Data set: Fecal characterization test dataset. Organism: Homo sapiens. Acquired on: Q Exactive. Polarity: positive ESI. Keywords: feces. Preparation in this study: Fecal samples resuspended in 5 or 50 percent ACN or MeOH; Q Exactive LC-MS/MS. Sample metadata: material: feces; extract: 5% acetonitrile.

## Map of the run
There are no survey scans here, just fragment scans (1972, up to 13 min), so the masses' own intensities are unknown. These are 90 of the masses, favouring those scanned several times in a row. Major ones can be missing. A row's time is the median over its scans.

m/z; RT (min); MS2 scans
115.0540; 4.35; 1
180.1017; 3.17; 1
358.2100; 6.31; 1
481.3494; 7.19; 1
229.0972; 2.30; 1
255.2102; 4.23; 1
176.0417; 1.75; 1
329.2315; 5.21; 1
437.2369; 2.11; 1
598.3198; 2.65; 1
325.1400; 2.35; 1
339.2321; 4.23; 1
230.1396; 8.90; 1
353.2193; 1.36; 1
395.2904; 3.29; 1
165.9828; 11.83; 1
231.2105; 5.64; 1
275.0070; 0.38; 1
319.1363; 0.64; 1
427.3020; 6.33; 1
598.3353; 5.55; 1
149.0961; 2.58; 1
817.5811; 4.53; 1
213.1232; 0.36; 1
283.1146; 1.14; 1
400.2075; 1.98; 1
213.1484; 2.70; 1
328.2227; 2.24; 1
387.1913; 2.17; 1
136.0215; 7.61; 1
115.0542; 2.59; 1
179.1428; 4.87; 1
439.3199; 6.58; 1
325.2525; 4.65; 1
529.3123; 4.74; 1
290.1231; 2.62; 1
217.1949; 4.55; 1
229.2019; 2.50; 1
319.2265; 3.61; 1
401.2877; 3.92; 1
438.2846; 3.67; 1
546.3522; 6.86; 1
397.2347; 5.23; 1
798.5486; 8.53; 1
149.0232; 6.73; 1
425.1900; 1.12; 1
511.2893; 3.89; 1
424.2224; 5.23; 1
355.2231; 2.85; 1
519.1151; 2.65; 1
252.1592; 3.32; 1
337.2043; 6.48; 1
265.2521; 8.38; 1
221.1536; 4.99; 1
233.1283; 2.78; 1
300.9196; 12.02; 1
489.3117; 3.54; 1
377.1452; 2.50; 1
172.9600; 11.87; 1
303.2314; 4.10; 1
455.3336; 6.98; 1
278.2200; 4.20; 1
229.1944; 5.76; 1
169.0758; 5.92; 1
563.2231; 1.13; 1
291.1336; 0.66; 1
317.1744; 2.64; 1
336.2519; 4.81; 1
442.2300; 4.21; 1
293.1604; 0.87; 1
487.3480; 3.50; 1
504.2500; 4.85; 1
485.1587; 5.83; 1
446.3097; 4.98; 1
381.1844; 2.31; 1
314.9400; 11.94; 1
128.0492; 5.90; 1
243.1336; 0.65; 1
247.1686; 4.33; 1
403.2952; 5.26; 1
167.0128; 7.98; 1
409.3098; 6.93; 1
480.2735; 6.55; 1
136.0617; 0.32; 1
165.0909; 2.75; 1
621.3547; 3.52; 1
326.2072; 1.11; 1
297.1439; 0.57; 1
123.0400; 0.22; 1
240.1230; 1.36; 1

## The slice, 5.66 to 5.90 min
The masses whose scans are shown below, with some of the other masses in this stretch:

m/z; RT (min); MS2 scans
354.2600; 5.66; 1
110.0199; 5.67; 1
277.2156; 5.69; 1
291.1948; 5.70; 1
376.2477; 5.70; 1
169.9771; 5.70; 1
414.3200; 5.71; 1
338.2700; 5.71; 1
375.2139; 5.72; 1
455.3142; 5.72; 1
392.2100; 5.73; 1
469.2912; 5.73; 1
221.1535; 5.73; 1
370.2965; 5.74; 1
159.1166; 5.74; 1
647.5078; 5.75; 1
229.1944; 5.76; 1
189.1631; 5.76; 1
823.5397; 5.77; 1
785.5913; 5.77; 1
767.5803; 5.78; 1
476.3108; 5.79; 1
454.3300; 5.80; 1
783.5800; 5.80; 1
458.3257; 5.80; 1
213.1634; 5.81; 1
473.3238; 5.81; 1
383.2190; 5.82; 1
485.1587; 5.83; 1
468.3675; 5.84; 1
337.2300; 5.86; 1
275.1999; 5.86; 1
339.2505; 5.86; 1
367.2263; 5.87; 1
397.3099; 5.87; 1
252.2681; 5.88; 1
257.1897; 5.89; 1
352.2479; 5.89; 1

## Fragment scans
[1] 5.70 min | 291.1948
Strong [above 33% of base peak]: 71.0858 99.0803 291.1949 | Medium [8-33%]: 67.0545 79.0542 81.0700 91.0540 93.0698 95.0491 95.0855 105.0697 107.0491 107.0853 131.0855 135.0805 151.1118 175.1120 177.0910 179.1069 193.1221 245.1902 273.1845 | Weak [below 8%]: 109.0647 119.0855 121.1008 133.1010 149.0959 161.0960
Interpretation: A weak lead: FA 18:4;O2, C18H28O4, [M+H-H2O]+.
Peaks: m/z 67.0545 C5H7+; m/z 71.0858 C5H11+; m/z 79.0542 C6H7+; m/z 81.0700 C6H9+; m/z 91.0540 C7H7+; m/z 93.0698 C7H9+; m/z 95.0491 C6H7O+; m/z 95.0855 C7H11+; m/z 99.0803 C6H11O+; m/z 105.0697 C8H9+; m/z 107.0491 C7H7O+; m/z 107.0853 C8H11+; m/z 109.0647 C7H9O+; m/z 119.0855 C9H11+; m/z 121.1008 C9H13+; m/z 131.0855 C10H11+; m/z 133.1010 C10H13+; m/z 135.0805 C9H11O+; m/z 149.0959 C10H13O+; m/z 151.1118 C10H15O+; m/z 161.0960 C11H13O+; m/z 175.1120 C12H15O+; m/z 177.0910 C11H13O2+; m/z 179.1069 C11H15O2+; m/z 193.1221 C12H17O2+ (C6H10O lost); m/z 245.1902 C17H25O+ (CH2O2 lost); m/z 273.1845 C18H25O2+ (H2O lost); m/z 291.1949 precursor

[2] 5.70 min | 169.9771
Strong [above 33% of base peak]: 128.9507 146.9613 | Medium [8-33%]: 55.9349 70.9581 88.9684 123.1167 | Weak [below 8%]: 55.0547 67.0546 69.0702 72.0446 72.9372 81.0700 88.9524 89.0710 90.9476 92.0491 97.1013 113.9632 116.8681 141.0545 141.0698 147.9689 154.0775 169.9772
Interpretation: Likely inorganic or metal-containing ion.

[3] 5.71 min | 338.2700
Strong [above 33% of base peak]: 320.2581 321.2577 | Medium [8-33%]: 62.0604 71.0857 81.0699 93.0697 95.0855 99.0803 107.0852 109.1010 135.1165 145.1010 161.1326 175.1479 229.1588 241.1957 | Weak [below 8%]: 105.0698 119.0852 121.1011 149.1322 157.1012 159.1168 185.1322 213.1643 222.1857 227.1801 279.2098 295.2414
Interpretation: Small ions: 161.1326 C12H17+, 149.1322 C11H17+, 135.1165 C10H15+, 121.1011 C9H13+, 109.1010 C8H13+, 107.0852 C8H11+, 99.0803 C6H11O+, 95.0855 C7H11+, 93.0697 C7H9+, 81.0699 C6H9+, 71.0857 C5H11+, 62.0604 C2H8NO+. No formula scored well. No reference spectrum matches.

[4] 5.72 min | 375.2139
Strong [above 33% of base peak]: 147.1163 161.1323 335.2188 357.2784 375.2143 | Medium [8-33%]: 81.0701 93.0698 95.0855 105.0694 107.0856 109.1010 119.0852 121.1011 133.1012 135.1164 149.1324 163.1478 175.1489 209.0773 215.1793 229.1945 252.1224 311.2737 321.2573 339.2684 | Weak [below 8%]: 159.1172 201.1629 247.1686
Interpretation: Ion formula probably C20H32NaO5+.
Ranked candidates for C20H32O5 [M+Na]+: Thromboxane A2, CCCCCC(O)C=CC1OC2CC(O2)C1CC=CCCCC(=O)O, p=0.11; other, p=0.89
Peaks: m/z 81.0701 C6H9+; m/z 93.0698 C7H9+; m/z 95.0855 C7H11+; m/z 105.0694 C8H9+; m/z 107.0856 C8H11+; m/z 109.1010 C8H13+; m/z 119.0852 C9H11+; m/z 121.1011 C9H13+; m/z 133.1012 C10H13+; m/z 135.1164 C10H15+; m/z 147.1163 C11H15+; m/z 149.1324 C11H17+; m/z 159.1172 C12H15+; m/z 161.1323 C12H17+; m/z 163.1478 C12H19+; m/z 175.1489 C13H19+; m/z 201.1629 C15H21+; m/z 215.1793 C16H23+; m/z 229.1945 C17H25+; m/z 247.1686 C16H23O2+; m/z 375.2143 precursor

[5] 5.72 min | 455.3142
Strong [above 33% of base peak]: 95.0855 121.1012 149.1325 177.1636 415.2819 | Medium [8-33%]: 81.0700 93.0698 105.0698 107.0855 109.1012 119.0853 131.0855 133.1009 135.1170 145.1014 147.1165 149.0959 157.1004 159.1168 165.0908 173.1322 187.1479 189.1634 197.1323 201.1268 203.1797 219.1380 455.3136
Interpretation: Ion formula probably C29H43O4+.
Peaks: m/z 81.0700 C6H9+; m/z 93.0698 C7H9+; m/z 95.0855 C7H11+; m/z 105.0698 C8H9+; m/z 107.0855 C8H11+; m/z 109.1012 C8H13+; m/z 119.0853 C9H11+; m/z 121.1012 C9H13+; m/z 131.0855 C10H11+; m/z 133.1009 C10H13+; m/z 135.1170 C10H15+; m/z 145.1014 C11H13+; m/z 147.1165 C11H15+; m/z 149.0959 C10H13O+; m/z 149.1325 C11H17+; m/z 157.1004 C12H13+; m/z 159.1168 C12H15+; m/z 165.0908 C10H13O2+; m/z 173.1322 C13H17+; m/z 177.1636 C13H21+; m/z 187.1479 C14H19+; m/z 189.1634 C14H21+; m/z 197.1323 C15H17+; m/z 201.1268 C14H17O+; m/z 203.1797 C15H23+; m/z 219.1380 C14H19O2+; m/z 455.3136 precursor

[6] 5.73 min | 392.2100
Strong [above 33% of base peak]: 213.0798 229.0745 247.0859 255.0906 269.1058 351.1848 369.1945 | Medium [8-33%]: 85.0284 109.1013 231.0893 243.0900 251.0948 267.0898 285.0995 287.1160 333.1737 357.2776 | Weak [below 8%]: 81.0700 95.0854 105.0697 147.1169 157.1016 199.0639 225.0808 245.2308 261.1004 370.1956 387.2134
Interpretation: Probably not a sample metabolite as such: iron adduct ion, FeC18H37N2O2Na+.

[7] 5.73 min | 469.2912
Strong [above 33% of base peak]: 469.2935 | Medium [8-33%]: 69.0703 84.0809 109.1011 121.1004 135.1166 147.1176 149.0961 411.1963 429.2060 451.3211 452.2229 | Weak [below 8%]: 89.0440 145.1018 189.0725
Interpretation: Small ions: 149.0961 C10H13O+, 145.1018 C11H13+, 135.1166 C10H15+, 109.1011 C8H13+, 84.0809 C5H10N+, 69.0703 C5H9+. Often a marker: 84.0809 (lysine or pipecolate immonium); isomers are possible. No formula scored well. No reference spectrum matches.

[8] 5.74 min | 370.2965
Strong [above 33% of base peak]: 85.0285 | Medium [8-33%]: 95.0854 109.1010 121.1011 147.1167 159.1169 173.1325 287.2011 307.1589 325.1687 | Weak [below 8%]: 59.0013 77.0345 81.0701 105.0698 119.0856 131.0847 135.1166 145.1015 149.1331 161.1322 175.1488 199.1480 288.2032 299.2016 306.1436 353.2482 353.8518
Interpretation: Small ions: 161.1322 C12H17+, 159.1169 C12H15+, 147.1167 C11H15+, 145.1015 C11H13+, 135.1166 C10H15+, 121.1011 C9H13+, 119.0856 C9H11+, 109.1010 C8H13+, 105.0698 C8H9+, 95.0854 C7H11+, 85.0285 C4H5O2+, 81.0701 C6H9+. No formula scored well. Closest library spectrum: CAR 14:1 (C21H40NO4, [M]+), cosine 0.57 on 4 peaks; too weak to name it.

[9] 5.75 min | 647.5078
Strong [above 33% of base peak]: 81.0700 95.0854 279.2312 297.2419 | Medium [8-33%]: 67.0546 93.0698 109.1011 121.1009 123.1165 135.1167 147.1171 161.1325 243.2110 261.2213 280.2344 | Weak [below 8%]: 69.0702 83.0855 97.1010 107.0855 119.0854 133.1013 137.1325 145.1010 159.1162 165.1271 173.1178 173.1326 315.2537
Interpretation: Ranked ion formulas (unconfirmed): C36H71O9+ 0.86. If right, neutral C36H70O9, [M+H]+. Under C36H71O9+: peaks explained: 315.2537 C18H35O4+, 297.2419 C18H33O3+, 279.2312 C18H31O2+, 261.2213 C18H29O+, 243.2110 C18H27+, 173.1326 C13H17+, 173.1178 C9H17O3+, 165.1271 C11H17O+, 161.1325 C12H17+, 159.1162 C12H15+, 147.1171 C11H15+, 137.1325 C10H17+, 135.1167 C10H15+, 133.1013 C10H13+, 123.1165 C9H15+, 121.1009 C9H13+, 109.1011 C8H13+, 107.0855 C8H11+, 97.1010 C7H13+, 95.0854 C7H11+, 93.0698 C7H9+, 83.0855 C6H11+, 81.0700 C6H9+, 69.0702 C5H9+, 67.0546 C5H7+. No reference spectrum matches.

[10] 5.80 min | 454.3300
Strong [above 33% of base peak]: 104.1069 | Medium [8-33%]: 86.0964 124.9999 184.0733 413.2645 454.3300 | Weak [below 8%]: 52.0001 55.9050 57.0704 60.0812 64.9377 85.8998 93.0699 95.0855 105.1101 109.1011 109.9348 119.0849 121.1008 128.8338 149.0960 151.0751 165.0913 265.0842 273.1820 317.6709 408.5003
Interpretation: Probably LPC O-14:0, C22H48NO6P, as [M+H]+.
Peaks: m/z 86.0964 C5H12N+; m/z 104.1069 C5H14NO+; m/z 124.9999 C2H6O4P+; m/z 184.0733 C5H15NO4P+; m/z 454.3300 precursor

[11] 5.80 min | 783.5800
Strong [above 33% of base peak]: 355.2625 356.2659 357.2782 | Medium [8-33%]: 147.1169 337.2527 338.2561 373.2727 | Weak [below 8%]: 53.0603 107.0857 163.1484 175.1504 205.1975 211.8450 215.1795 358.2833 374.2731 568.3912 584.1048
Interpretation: Tentatively CC(CCC(=O)O)C1CCC2C3C(O)CC4CC(OC(=O)CCC(C)C5CCC6C7C(O)CC8CC(O)CCC8(C)C7CC(O)C56C)CCC4(C)C3CCC12C or a related isomer (C48H78O8, [M+H]+).
Ranked candidates for C48H78O8 [M+H]+: CC(CCC(=O)O)C1CCC2C3C(O)CC4CC(OC(=O)CCC(C)C5CCC6C7C(O)CC8CC(O)CCC8(C)C7CC(O)C56C)CCC4(C)C3CCC12C, p=0.38; CC(CCC(=O)OC1CCC2(C)C(C1)CC(O)C1C2CC(O)C2(C)C(C(C)CCC(=O)O)CCC12)C1CCC2C3CCC4CC(O)CCC4(C)C3CC(O)C12C, p=0.10; CC(CCC(=O)OC1CCC2(C)C(C1)CC(O)C1C2CC(O)C2(C)C(C(C)CCC(=O)O)CCC12)C1CCC2C3C(O)CC4CC(O)CCC4(C)C3CCC12C, p=0.07; other, p=0.45
Peaks: m/z 107.0857 C8H11+; m/z 147.1169 C11H15+; m/z 163.1484 C12H19+; m/z 215.1795 C16H23+; m/z 337.2527 C24H33O+; m/z 355.2625 C24H35O2+; m/z 357.2782 C24H37O2+; m/z 373.2727 C24H37O3+

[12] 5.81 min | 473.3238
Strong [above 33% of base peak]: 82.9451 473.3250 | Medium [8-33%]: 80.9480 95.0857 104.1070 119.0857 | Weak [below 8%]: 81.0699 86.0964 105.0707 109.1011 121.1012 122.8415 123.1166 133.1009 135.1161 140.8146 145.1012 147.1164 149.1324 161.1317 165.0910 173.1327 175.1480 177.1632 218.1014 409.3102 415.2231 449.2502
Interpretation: Ion formula C27H46NaO5+; adduct and structure open. This ion alone may not settle the call.

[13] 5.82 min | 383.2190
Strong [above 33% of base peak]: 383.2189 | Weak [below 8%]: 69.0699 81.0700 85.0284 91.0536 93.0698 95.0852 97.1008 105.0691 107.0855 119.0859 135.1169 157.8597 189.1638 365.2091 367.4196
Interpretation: Ion formula probably C22H32NaO4+.
Peaks: m/z 69.0699 C5H9+; m/z 81.0700 C6H9+; m/z 85.0284 C4H5O2+; m/z 91.0536 C7H7+; m/z 93.0698 C7H9+; m/z 95.0852 C7H11+; m/z 97.1008 C7H13+; m/z 105.0691 C8H9+; m/z 107.0855 C8H11+; m/z 119.0859 C9H11+; m/z 135.1169 C10H15+; m/z 189.1638 C14H21+; m/z 365.2091 C22H30NaO3+ (H2O lost); m/z 383.2189 precursor

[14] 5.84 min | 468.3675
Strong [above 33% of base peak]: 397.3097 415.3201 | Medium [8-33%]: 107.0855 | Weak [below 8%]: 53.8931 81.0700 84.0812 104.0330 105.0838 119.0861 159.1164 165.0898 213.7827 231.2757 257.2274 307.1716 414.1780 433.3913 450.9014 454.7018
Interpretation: Likely trihydroxycholestanoic acid, CC(CCCC(C)C1CCC2C3C(O)CC4CC(O)CCC4(C)C3CC(O)C12C)C(=O)O or a close isomer (C27H46O5, [M+NH4]+). Class: Steroids and steroid derivatives.
Ranked candidates for C27H46O5 [M+NH4]+: trihydroxycholestanoic acid, CC(CCCC(C)C1CCC2C3C(O)CC4CC(O)CCC4(C)C3CC(O)C12C)C(=O)O, p=0.42; CCC1C(O)C2C(CC(O)C3(C)C(C(C)CC(C)C(=O)O)CCC23)C2(C)CCC(O)CC12, p=0.09; 3alpha,7alpha,24-trihydroxy-5beta-cholestan-26-oic acid, CC(CCC(O)C(C)C(=O)O)C1CCC2C3C(O)CC4CC(O)CCC4(C)C3CCC12C, p=0.06; 1beta,3alpha,7alpha-trihydroxy-5beta-cholestan-26-oic acid, CC(CCCC(C)C1CCC2C3C(O)CC4CC(O)CC(O)C4(C)C3CCC12C)C(=O)O, p=0.05; CCCC1C(O)C2C(CC(O)C3(C)C(C(C)CCC(=O)O)CCC23)C2(C)CCC(O)CC12, p=0.05; other, p=0.33
Peaks: m/z 81.0700 C6H9+; m/z 107.0855 C8H11+; m/z 119.0861 C9H11+; m/z 159.1164 C12H15+; m/z 397.3097 C27H41O2+; m/z 415.3201 C27H43O3+ (2 H2O + NH3 lost)

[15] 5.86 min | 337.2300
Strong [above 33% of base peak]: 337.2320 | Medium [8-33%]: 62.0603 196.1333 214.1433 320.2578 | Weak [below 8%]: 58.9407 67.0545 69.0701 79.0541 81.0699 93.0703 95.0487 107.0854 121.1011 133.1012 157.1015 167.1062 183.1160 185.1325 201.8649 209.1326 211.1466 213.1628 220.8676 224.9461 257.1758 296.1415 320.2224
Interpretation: Small ions: 133.1012 C10H13+, 121.1011 C9H13+, 107.0854 C8H11+, 93.0703 C7H9+, 81.0699 C6H9+, 79.0541 C6H7+, 69.0701 C5H9+, 67.0545 C5H7+, 62.0603 C2H8NO+. No formula scored well. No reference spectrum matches.

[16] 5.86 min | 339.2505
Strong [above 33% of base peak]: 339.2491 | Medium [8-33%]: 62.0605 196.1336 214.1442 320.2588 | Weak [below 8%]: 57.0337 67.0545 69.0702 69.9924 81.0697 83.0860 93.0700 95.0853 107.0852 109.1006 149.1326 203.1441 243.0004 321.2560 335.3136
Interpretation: C18H36NaO4+; most likely C18H36O4 as [M+Na]+. No structure assigned.

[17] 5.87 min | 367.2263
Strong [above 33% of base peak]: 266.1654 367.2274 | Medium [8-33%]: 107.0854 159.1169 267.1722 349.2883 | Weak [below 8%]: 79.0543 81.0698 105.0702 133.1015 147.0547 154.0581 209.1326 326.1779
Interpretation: Ion formula probably C24H31O3+.
Peaks: m/z 79.0543 C6H7+; m/z 81.0698 C6H9+; m/z 105.0702 C8H9+; m/z 107.0854 C8H11+; m/z 133.1015 C10H13+; m/z 159.1169 C12H15+; m/z 209.1326 C16H17+; m/z 266.1654 C19H22O+•; m/z 367.2274 precursor

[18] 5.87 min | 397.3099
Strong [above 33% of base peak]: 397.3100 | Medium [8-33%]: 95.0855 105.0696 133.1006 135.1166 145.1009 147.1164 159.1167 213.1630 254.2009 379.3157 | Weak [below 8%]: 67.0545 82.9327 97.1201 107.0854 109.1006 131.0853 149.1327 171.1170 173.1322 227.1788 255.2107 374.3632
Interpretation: Ion formula probably C27H41O2+.
Peaks: m/z 67.0545 C5H7+; m/z 95.0855 C7H11+; m/z 105.0696 C8H9+; m/z 107.0854 C8H11+; m/z 109.1006 C8H13+; m/z 131.0853 C10H11+; m/z 133.1006 C10H13+; m/z 135.1166 C10H15+; m/z 145.1009 C11H13+; m/z 147.1164 C11H15+; m/z 149.1327 C11H17+; m/z 159.1167 C12H15+; m/z 171.1170 C13H15+; m/z 173.1322 C13H17+; m/z 213.1630 C16H21+; m/z 227.1788 C17H23+; m/z 255.2107 C19H27+; m/z 397.3100 precursor

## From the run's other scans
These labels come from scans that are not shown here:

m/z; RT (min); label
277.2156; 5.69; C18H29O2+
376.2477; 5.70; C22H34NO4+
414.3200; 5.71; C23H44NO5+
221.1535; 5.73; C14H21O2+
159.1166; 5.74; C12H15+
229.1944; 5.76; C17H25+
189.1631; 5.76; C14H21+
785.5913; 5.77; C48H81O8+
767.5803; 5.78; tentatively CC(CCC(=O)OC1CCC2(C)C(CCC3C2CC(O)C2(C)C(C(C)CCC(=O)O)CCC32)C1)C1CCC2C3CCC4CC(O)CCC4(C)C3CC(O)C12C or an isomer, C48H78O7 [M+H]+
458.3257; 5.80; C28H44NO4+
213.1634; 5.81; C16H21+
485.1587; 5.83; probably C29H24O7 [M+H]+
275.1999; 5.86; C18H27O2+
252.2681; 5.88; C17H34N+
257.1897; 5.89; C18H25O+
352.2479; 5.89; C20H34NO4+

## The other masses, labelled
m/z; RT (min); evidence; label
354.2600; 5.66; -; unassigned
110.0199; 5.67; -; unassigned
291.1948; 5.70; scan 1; tentatively FA 18:4;O2, C18H28O4 [M+H-H2O]+
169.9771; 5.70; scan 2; probably an inorganic or metal-containing ion
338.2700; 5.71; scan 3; unassigned
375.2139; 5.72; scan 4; tentatively C20H32NaO5+
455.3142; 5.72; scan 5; tentatively C29H43O4+
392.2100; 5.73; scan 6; probably an iron adduct ion
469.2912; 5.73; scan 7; unassigned
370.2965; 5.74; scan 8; unassigned
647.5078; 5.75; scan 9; unassigned
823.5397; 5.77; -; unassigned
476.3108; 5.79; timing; probably [M+Na]+ of the molecule that gives 454.3300 (likely LPC O-14:0)
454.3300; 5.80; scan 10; likely LPC O-14:0, C22H48NO6P [M+H]+
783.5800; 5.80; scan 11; tentatively CC(CCC(=O)O)C1CCC2C3C(O)CC4CC(OC(=O)CCC(C)C5CCC6C7C(O)CC8CC(O)CCC8(C)C7CC(O)C56C)CCC4(C)C3CCC12C or an isomer, C48H78O8 [M+H]+
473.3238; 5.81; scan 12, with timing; probably [M+Na]+ of the molecule that gives 468.3675 (likely trihydroxycholestanoic acid or an isomer)
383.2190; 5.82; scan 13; tentatively C22H32NaO4+
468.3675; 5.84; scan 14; likely trihydroxycholestanoic acid or an isomer, C27H46O5 [M+NH4]+
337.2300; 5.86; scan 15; unassigned
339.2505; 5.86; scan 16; probably C18H36O4 [M+Na]+
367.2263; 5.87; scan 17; tentatively C24H31O3+
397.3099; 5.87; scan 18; tentatively C27H41O2+

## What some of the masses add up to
- At 5.80 min, 2 masses probably come from one molecule, likely LPC O-14:0 (C22H48NO6P): 454.3300 [M+H]+ and 476.3108 [M+Na]+.
- At 5.84 min, 2 masses probably come from one molecule, likely trihydroxycholestanoic acid or an isomer (C27H46O5): 468.3675 [M+NH4]+ and 473.3238 [M+Na]+.